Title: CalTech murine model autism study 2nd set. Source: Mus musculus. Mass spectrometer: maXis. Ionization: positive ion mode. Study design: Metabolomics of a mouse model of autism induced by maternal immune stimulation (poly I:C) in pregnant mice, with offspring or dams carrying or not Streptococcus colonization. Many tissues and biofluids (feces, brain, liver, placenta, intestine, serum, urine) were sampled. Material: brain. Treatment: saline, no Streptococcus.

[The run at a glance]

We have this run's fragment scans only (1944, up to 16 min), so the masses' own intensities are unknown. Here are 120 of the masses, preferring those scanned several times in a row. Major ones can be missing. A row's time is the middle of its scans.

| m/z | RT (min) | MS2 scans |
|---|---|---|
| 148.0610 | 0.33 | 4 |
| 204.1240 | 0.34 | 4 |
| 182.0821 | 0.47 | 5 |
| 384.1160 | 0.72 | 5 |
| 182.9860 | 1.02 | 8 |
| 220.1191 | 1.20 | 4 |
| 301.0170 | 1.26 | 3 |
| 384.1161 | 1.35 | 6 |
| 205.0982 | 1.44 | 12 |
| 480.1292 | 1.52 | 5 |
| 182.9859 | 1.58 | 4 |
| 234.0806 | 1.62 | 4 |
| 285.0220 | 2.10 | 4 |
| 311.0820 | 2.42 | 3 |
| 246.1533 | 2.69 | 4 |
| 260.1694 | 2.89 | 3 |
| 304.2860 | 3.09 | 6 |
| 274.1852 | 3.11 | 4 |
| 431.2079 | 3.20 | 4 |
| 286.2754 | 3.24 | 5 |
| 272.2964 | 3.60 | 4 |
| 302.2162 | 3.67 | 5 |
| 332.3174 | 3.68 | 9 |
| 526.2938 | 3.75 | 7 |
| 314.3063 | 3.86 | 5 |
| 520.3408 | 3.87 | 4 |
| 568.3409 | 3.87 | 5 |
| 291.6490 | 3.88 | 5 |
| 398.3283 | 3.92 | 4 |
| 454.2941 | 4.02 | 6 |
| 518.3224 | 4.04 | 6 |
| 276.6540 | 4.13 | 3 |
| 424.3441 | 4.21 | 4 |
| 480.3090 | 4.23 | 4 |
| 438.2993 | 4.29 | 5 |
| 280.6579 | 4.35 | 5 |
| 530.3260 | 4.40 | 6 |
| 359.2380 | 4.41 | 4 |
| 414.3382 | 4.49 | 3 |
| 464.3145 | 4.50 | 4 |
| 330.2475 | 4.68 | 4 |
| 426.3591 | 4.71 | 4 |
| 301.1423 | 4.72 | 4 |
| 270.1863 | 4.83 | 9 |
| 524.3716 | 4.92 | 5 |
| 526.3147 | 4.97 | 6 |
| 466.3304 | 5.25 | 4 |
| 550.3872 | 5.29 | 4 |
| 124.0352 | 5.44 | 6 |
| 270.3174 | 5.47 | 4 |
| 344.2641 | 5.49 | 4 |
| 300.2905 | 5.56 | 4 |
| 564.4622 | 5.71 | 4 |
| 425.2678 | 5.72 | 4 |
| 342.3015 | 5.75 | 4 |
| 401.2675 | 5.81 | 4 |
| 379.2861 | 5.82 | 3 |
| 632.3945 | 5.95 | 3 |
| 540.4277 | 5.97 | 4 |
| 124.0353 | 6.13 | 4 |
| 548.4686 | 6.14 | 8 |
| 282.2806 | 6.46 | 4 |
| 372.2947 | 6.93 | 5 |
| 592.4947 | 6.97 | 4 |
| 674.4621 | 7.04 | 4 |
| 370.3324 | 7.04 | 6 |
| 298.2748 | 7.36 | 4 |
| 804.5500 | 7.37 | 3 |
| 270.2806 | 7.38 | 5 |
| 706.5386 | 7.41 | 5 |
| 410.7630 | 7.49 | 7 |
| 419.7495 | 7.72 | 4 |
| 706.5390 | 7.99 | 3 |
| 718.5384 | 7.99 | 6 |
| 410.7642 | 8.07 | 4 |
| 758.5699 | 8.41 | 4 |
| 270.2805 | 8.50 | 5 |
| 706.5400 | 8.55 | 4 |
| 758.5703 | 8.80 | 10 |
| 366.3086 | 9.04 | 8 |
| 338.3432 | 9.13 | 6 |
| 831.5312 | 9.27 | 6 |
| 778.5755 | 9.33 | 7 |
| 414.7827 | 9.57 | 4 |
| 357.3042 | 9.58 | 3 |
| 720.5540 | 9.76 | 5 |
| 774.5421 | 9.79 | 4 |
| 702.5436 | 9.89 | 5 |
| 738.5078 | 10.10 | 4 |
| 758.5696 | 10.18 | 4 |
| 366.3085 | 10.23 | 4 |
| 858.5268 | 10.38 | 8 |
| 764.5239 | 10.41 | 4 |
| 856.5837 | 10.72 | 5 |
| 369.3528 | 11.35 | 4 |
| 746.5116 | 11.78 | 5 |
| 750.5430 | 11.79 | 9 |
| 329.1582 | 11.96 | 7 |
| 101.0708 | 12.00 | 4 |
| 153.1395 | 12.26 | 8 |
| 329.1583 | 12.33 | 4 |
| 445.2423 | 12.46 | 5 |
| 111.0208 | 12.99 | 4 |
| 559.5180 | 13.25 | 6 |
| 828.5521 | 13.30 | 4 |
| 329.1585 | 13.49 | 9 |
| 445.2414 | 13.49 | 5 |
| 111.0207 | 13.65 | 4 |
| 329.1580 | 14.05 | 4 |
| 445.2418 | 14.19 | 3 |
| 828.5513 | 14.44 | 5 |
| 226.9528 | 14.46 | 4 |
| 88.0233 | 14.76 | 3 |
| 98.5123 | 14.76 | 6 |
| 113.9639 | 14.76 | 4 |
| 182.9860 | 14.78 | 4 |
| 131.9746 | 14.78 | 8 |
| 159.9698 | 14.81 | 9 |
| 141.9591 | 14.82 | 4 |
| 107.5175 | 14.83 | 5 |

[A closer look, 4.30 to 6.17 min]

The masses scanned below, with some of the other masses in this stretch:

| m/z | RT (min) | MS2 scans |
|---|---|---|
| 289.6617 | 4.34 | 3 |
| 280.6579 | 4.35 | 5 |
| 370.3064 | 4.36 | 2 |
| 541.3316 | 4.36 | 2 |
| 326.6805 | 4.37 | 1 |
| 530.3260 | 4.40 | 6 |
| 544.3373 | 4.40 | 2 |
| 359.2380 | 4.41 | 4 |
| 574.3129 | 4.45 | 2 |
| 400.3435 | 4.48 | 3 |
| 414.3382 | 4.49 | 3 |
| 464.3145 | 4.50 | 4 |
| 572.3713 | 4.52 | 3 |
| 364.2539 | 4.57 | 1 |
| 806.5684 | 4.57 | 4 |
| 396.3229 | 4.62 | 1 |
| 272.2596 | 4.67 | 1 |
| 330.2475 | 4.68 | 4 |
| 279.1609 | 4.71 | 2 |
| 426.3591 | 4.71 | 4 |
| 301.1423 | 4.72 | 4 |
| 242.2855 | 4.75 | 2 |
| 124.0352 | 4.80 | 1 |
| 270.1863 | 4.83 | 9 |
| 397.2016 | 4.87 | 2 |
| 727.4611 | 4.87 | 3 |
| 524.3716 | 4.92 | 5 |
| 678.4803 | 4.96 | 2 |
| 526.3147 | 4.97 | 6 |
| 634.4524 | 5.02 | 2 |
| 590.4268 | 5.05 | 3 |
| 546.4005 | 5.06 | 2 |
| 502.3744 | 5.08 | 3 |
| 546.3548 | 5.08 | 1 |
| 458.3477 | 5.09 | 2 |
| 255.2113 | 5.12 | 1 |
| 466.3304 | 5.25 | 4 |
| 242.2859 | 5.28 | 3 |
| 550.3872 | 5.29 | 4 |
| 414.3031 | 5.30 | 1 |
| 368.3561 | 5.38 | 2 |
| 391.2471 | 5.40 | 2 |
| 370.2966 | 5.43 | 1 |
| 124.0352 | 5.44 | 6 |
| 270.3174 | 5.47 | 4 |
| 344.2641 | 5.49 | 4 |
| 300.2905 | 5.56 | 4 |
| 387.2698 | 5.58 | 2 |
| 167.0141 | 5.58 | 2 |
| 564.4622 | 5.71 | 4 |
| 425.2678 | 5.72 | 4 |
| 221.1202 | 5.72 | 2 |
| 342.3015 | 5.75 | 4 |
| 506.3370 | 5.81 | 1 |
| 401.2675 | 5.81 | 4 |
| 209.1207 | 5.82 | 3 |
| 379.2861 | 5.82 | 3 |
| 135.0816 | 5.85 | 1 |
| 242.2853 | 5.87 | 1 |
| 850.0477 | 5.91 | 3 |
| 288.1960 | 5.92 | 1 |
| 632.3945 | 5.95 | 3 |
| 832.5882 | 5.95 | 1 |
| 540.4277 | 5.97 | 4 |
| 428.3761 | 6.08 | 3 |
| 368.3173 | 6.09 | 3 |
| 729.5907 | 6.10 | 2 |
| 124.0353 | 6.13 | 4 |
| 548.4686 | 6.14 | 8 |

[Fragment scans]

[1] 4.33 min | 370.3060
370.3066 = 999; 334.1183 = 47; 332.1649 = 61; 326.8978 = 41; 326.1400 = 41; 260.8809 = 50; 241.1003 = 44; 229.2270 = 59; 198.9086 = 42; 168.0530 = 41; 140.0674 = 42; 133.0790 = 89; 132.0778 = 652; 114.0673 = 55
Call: Likely formula C20H39N3O3 ([M+H]+, ion C20H40N3O3+). A better scan would help confirm this. (p = 0.88).
Peak formulas, by exact mass:
114.0673 C4H8N3O+
132.0778 C4H10N3O2+
229.2270 C13H29N2O+
370.3066 C20H40N3O3+ precursor

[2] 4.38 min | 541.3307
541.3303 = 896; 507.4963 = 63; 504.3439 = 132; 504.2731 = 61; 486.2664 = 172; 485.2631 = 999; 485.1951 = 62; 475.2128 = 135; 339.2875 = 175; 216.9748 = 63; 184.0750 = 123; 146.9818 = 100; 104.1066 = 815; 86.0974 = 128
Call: Small ions: 104.1066 C5H14NO+, 86.0974 C5H12N+.

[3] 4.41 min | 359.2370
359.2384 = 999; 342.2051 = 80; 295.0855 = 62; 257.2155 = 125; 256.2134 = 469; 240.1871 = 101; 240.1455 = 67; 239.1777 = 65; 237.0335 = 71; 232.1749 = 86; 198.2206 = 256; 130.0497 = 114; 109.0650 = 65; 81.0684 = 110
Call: Small ions: 130.0497 C5H8NO3+, 109.0650 C7H9O+.

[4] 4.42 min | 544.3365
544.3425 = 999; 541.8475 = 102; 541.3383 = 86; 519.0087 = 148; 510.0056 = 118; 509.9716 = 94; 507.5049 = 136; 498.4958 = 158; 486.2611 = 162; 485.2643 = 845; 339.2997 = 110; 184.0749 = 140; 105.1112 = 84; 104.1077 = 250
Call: Losses from the precursor: C3H9N to 485.2643. Small ions: 104.1077 C5H14NO+.

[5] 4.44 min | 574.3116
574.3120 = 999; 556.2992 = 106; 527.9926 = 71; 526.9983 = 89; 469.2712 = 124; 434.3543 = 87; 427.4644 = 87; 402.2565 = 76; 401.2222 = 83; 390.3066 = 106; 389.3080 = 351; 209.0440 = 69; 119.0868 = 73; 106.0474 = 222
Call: Tentative composition C28H49NO9P+. A better scan would help confirm this.

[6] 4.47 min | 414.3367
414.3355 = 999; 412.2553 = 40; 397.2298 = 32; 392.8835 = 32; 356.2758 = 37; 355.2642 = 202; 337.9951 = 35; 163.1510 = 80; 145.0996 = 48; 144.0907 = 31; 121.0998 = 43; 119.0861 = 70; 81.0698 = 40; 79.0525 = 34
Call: The ion is C27H44NO2+.

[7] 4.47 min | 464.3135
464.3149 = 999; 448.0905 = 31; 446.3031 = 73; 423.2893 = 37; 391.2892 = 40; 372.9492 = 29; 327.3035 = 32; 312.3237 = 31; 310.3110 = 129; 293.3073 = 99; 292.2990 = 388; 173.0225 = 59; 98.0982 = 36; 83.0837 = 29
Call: A weak lead: LPE O-18:2, C23H46NO6P, [M+H]+. (p = 0.58).
Peak formulas, by exact mass:
292.2990 C20H38N+
310.3110 C20H40NO+
423.2893 C21H44O6P+ (loss of C2H3N)
446.3031 C23H45NO5P+ (loss of H2O)
464.3149 C23H47NO6P+ precursor

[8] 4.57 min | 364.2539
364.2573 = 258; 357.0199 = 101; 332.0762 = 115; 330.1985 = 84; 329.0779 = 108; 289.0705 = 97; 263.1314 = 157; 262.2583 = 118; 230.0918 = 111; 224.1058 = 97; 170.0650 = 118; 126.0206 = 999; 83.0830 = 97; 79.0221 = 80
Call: The ion is C18H38NO4S+. A better scan would help confirm this.

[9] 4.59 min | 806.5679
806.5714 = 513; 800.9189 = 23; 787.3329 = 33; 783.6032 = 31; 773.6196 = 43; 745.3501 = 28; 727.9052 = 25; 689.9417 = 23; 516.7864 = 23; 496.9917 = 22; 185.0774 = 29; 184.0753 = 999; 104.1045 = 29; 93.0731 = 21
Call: Likely formula C46H80NO8P ([M+H]+, ion C46H81NO8P+). (p = 0.80). Class: Glycerophospholipids.
Peak formulas, by exact mass:
184.0753 C12H10NO+
806.5714 C46H81NO8P+ precursor

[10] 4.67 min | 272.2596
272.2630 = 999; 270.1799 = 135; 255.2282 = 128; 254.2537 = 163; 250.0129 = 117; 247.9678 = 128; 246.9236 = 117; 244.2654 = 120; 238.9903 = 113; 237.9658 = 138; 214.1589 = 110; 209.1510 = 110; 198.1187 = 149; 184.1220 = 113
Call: Losses from the precursor: CO to 244.2654.

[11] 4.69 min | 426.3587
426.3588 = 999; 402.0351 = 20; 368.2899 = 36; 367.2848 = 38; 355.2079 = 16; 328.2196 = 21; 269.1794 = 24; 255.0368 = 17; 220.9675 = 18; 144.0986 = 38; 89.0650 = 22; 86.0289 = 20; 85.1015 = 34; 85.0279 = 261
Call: The ion is C25H48NO4+. (p = 0.99). Class: Fatty Acyls.
Peak formulas, by exact mass:
85.0279 C4H5O2+
85.1015 C6H13+
367.2848 C22H39O4+ (loss of C3H9N)
426.3588 C25H48NO4+ precursor

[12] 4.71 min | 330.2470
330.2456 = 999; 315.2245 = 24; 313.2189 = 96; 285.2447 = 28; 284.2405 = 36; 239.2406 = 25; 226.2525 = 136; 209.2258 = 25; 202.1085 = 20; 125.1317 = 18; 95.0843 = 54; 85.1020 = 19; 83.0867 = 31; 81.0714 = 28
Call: Tentative composition C18H36NO2S+.

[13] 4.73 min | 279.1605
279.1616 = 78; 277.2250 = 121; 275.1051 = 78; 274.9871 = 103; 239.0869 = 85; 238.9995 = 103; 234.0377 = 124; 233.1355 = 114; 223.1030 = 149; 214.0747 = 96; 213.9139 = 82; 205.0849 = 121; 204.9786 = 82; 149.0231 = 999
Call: Likely formula C16H22O4 ([M+H]+, ion C16H23O4+). (p = 0.71).
Possible structures for C16H22O4 [M+H]+ (probability):
Dibutyl phthalate, CCCCOC(=O)c1ccccc1C(=O)OCCCC (0.26)
Dibutyl terephthalate, CCCCOC(=O)c1ccc(C(=O)OCCCC)cc1 (0.03)
none of these (0.71)
Peak formulas, by exact mass:
149.0231 C8H5O3+
279.1616 C16H23O4+ precursor

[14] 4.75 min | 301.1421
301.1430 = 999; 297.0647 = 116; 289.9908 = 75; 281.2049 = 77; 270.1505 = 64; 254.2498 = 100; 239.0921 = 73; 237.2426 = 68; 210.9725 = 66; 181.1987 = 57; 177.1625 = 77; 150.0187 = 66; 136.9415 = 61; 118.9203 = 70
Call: Elutes with scan 13, and together they fit one molecule, C16H22O4, as [M+H]+ there and [M+Na]+ here. So this ion is probably C16H22NaO4+.

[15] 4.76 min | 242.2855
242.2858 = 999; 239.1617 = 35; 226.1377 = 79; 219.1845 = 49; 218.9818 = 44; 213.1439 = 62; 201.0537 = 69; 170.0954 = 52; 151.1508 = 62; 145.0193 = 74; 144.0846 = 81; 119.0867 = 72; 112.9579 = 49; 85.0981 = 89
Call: Tentative composition C16H36N+. A better scan would help confirm this.

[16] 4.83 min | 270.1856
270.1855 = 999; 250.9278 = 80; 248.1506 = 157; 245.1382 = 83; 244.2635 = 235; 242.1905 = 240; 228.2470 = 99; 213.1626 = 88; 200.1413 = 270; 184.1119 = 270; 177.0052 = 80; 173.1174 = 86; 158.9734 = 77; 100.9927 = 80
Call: Tentative composition C18H24NO+.

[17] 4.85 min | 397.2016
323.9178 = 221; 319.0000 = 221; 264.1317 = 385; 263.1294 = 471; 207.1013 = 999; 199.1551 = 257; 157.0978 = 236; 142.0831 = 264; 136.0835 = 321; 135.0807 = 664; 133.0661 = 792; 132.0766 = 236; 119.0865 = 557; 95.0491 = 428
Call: Small ions: 157.0978 C7H13N2O2+, 135.0807 C9H11O+.

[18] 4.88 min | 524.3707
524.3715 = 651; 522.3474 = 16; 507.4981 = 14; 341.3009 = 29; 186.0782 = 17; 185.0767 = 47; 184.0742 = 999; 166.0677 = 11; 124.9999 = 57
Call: The ion is C26H55NO7P+. (p = 1.00). Class: Glycerophospholipids.
Peak formulas, by exact mass:
124.9999 C2H6O4P+
184.0742 C5H15NO4P+
524.3715 C26H55NO7P+ precursor

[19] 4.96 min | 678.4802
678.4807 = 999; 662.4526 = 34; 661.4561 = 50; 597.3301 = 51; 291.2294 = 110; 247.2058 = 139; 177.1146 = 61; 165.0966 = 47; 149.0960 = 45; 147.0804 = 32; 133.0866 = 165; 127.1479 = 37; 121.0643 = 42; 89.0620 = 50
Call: Tentative composition C35H68NO11+. (p = 0.89).
Peak formulas, by exact mass:
121.0643 C8H9O+
127.1479 C9H19+
133.0866 C6H13O3+
147.0804 C10H11O+
149.0960 C10H13O+
177.1146 C11H15NO+•
247.2058 C17H27O+
661.4561 C35H65O11+ (loss of NH3)
678.4807 C35H68NO11+ precursor

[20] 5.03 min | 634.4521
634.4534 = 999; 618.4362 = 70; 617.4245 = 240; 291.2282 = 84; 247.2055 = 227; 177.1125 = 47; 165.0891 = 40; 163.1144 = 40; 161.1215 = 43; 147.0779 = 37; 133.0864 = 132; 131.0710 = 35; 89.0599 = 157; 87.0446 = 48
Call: Tentatively Nonoxynol-9, CCCCCCCCCc1ccc(OCCOCCOCCOCCOCCOCCOCCOCCOCCO)cc1 (C33H60O10, [M+NH4]+). (p = 0.56). Class: Phenol ethers.
Possible structures for C33H60O10 [M+NH4]+ (probability):
Nonoxynol-9, CCCCCCCCCc1ccc(OCCOCCOCCOCCOCCOCCOCCOCCOCCO)cc1 (0.56)
none of these (0.44)
Peak formulas, by exact mass:
87.0446 C4H7O2+
89.0599 C4H9O2+
131.0710 C6H11O3+
133.0864 C6H13O3+
177.1125 C8H17O4+
247.2055 C17H27O+
617.4245 C33H61O10+ (loss of NH3)
634.4534 C33H64NO10+ precursor

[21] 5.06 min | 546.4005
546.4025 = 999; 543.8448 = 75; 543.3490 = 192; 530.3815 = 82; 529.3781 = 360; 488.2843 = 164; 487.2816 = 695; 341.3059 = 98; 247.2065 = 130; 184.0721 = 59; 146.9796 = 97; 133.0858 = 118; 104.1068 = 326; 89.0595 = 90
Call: The ion is C29H56NO8+. A better scan would help confirm this.

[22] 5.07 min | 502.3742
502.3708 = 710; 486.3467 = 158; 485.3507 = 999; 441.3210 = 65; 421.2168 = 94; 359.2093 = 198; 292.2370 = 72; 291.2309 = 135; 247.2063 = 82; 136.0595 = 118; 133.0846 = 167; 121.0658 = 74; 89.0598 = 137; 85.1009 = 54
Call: Small ions: 121.0658 C8H9O+, 89.0598 C4H9O2+, 85.1009 C6H13+.

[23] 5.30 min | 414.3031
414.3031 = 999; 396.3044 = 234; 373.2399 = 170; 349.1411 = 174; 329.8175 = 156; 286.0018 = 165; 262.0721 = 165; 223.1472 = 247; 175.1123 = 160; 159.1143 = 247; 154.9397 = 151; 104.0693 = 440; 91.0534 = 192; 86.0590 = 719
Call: Tentative composition C26H40NO3+. A better scan would help confirm this.

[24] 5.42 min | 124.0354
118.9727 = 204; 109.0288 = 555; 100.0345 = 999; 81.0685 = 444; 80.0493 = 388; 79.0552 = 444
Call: No confident match or formula.

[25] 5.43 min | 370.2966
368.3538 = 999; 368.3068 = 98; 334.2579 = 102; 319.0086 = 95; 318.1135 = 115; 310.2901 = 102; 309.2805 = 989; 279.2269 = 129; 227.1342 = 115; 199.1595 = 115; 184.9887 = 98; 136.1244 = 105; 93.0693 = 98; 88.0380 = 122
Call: Tentative composition C21H40NO4+.

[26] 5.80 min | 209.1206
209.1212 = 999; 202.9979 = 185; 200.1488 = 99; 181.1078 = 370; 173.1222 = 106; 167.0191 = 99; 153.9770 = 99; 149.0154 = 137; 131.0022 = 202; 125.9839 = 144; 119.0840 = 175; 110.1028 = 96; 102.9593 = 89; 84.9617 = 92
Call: Unknown.

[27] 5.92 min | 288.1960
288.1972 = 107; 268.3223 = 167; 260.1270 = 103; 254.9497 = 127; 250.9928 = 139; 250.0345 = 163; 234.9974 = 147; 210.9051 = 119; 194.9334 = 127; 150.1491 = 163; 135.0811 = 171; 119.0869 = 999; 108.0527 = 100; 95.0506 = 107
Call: The ion is C18H26NO2+. A better scan would help confirm this.

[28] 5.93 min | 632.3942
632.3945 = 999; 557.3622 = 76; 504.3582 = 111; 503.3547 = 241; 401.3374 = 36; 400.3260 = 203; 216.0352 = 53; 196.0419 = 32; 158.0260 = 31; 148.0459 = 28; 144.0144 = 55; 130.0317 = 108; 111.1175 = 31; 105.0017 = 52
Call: Likely formula C31H57N3O8S ([M+H]+, ion C31H58N3O8S+). (p = 0.89).
Possible structures for C31H57N3O8S [M+H]+ (probability):
CCCCCCCCCCCCCCCCCCOC(=O)CCSCC(NC(=O)CCC(N)C(=O)O)C(=O)NCC(=O)O (in silico) (0.22)
none of these (0.78)
Peak formulas, by exact mass:
111.1175 C8H15+
130.0317 C5H8NOS+
216.0352 C11H8N2OS+•
400.3260 C23H46NO2S+
401.3374 C22H45N2O4+
503.3547 C29H49N3O2S+•
557.3622 C29H53N2O6S+ (loss of C2H5NO2)
632.3945 C31H58N3O8S+ precursor

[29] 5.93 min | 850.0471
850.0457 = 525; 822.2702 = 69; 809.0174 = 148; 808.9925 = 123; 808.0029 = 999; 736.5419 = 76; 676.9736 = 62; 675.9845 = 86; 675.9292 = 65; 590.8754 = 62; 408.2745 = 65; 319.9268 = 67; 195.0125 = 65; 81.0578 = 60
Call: Losses from the precursor: C3H6 to 808.0029.

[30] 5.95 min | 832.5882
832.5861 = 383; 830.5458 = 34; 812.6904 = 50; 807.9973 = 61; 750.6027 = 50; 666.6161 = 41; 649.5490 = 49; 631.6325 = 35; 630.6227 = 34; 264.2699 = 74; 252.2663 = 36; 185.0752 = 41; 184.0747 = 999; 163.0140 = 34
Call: PC 40:7, C48H82NO8P, [M+H]+; phosphatidylcholine by its class-specific fragments. Only the total of carbons and double bonds is known.
Peak formulas, by exact mass:
264.2699 C18H34N+
750.6027 C48H80NO5+ (loss of H3O3P)
832.5861 C48H83NO8P+ precursor

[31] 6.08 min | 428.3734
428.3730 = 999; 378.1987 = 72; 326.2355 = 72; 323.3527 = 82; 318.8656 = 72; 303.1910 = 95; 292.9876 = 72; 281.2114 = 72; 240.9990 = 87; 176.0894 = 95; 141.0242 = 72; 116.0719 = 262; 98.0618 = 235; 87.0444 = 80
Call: Tentative composition C25H50NO4+.

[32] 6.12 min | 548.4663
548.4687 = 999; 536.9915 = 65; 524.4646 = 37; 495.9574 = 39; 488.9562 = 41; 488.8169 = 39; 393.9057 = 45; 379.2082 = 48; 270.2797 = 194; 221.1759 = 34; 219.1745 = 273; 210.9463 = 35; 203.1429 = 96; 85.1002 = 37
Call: Candidate ion formulas, none certain: C34H62NO4+ 0.14.

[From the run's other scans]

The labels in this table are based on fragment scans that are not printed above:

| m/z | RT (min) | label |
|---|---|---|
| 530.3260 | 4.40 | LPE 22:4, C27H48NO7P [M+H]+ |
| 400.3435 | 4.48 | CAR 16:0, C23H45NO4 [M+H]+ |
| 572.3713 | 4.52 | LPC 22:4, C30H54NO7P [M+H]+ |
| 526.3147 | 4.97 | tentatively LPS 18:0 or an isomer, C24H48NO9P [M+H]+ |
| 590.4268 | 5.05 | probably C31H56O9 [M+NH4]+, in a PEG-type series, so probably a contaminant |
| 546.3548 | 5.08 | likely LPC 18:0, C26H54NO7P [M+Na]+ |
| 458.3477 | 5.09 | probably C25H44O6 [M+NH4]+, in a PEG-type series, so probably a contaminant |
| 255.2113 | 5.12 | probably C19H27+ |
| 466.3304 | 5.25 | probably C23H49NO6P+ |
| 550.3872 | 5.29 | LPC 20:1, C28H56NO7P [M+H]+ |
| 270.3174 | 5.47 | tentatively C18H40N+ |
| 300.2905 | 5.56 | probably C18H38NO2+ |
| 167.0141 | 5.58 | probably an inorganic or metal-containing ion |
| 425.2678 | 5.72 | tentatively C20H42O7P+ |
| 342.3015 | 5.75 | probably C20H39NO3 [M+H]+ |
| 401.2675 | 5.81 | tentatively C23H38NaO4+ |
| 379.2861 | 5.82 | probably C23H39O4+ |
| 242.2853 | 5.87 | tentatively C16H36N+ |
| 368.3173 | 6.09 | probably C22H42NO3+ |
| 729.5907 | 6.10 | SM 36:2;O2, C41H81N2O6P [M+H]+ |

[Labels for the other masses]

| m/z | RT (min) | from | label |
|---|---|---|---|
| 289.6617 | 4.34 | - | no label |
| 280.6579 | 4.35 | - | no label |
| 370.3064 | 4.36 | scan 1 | probably C20H39N3O3 [M+H]+ |
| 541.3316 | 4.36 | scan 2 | no label |
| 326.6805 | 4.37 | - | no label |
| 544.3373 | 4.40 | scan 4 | no label |
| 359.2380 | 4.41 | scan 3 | no label |
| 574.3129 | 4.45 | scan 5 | tentatively C28H49NO9P+ |
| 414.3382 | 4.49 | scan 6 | probably C27H44NO2+ |
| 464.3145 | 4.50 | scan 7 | tentatively LPE O-18:2, C23H46NO6P [M+H]+ |
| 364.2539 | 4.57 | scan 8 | probably C18H38NO4S+ |
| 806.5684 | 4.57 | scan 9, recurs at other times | probably C46H80NO8P [M+H]+ (perhaps background, or a peak's tail) |
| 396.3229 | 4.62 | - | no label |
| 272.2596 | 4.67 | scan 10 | no label |
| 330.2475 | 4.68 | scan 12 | tentatively C18H36NO2S+ |
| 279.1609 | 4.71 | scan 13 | probably C16H22O4 [M+H]+ |
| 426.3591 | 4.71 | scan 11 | C25H48NO4+ |
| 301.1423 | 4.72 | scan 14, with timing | probably [M+Na]+ of the molecule that gives 279.1609 (C16H22O4) |
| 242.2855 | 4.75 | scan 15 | tentatively C16H36N+ |
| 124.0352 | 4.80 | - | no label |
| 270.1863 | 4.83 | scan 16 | tentatively C18H24NO+ |
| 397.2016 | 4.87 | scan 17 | no label |
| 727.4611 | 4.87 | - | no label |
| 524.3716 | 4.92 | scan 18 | C26H55NO7P+ |
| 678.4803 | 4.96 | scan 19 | tentatively C35H68NO11+, in a PEG-type series, so probably a contaminant |
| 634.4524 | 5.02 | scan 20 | tentatively Nonoxynol-9, C33H60O10 [M+NH4]+, usually a lab contaminant |
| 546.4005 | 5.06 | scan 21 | probably C29H56NO8+, in a PEG-type series, so probably a contaminant |
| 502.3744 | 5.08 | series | probably an ethoxylated polymer, one of a series 44.026 Da apart in neutral mass |
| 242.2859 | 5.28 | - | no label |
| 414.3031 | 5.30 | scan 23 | tentatively C26H40NO3+ |
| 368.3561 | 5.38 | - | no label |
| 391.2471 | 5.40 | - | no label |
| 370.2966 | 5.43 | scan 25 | tentatively C21H40NO4+ |
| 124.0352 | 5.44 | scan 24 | no label |
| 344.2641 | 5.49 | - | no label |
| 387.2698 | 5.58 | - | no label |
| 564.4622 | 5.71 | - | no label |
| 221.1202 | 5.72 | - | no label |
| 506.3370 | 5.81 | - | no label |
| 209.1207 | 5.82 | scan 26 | no label |
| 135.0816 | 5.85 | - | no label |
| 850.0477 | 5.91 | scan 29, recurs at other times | no label (perhaps background, or a peak's tail) |
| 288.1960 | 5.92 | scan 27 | probably C18H26NO2+ |
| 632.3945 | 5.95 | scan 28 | probably C31H57N3O8S [M+H]+ |
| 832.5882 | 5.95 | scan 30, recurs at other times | PC 40:7, C48H82NO8P [M+H]+ (perhaps background, or a peak's tail) |
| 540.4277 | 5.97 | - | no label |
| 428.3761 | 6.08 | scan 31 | tentatively C25H50NO4+ |
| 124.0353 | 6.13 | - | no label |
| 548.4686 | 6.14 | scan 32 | no label |

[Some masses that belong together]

- At 4.71 min, 2 masses probably come from one molecule, C16H22O4: 279.1609 [M+H]+ and 301.1423 [M+Na]+.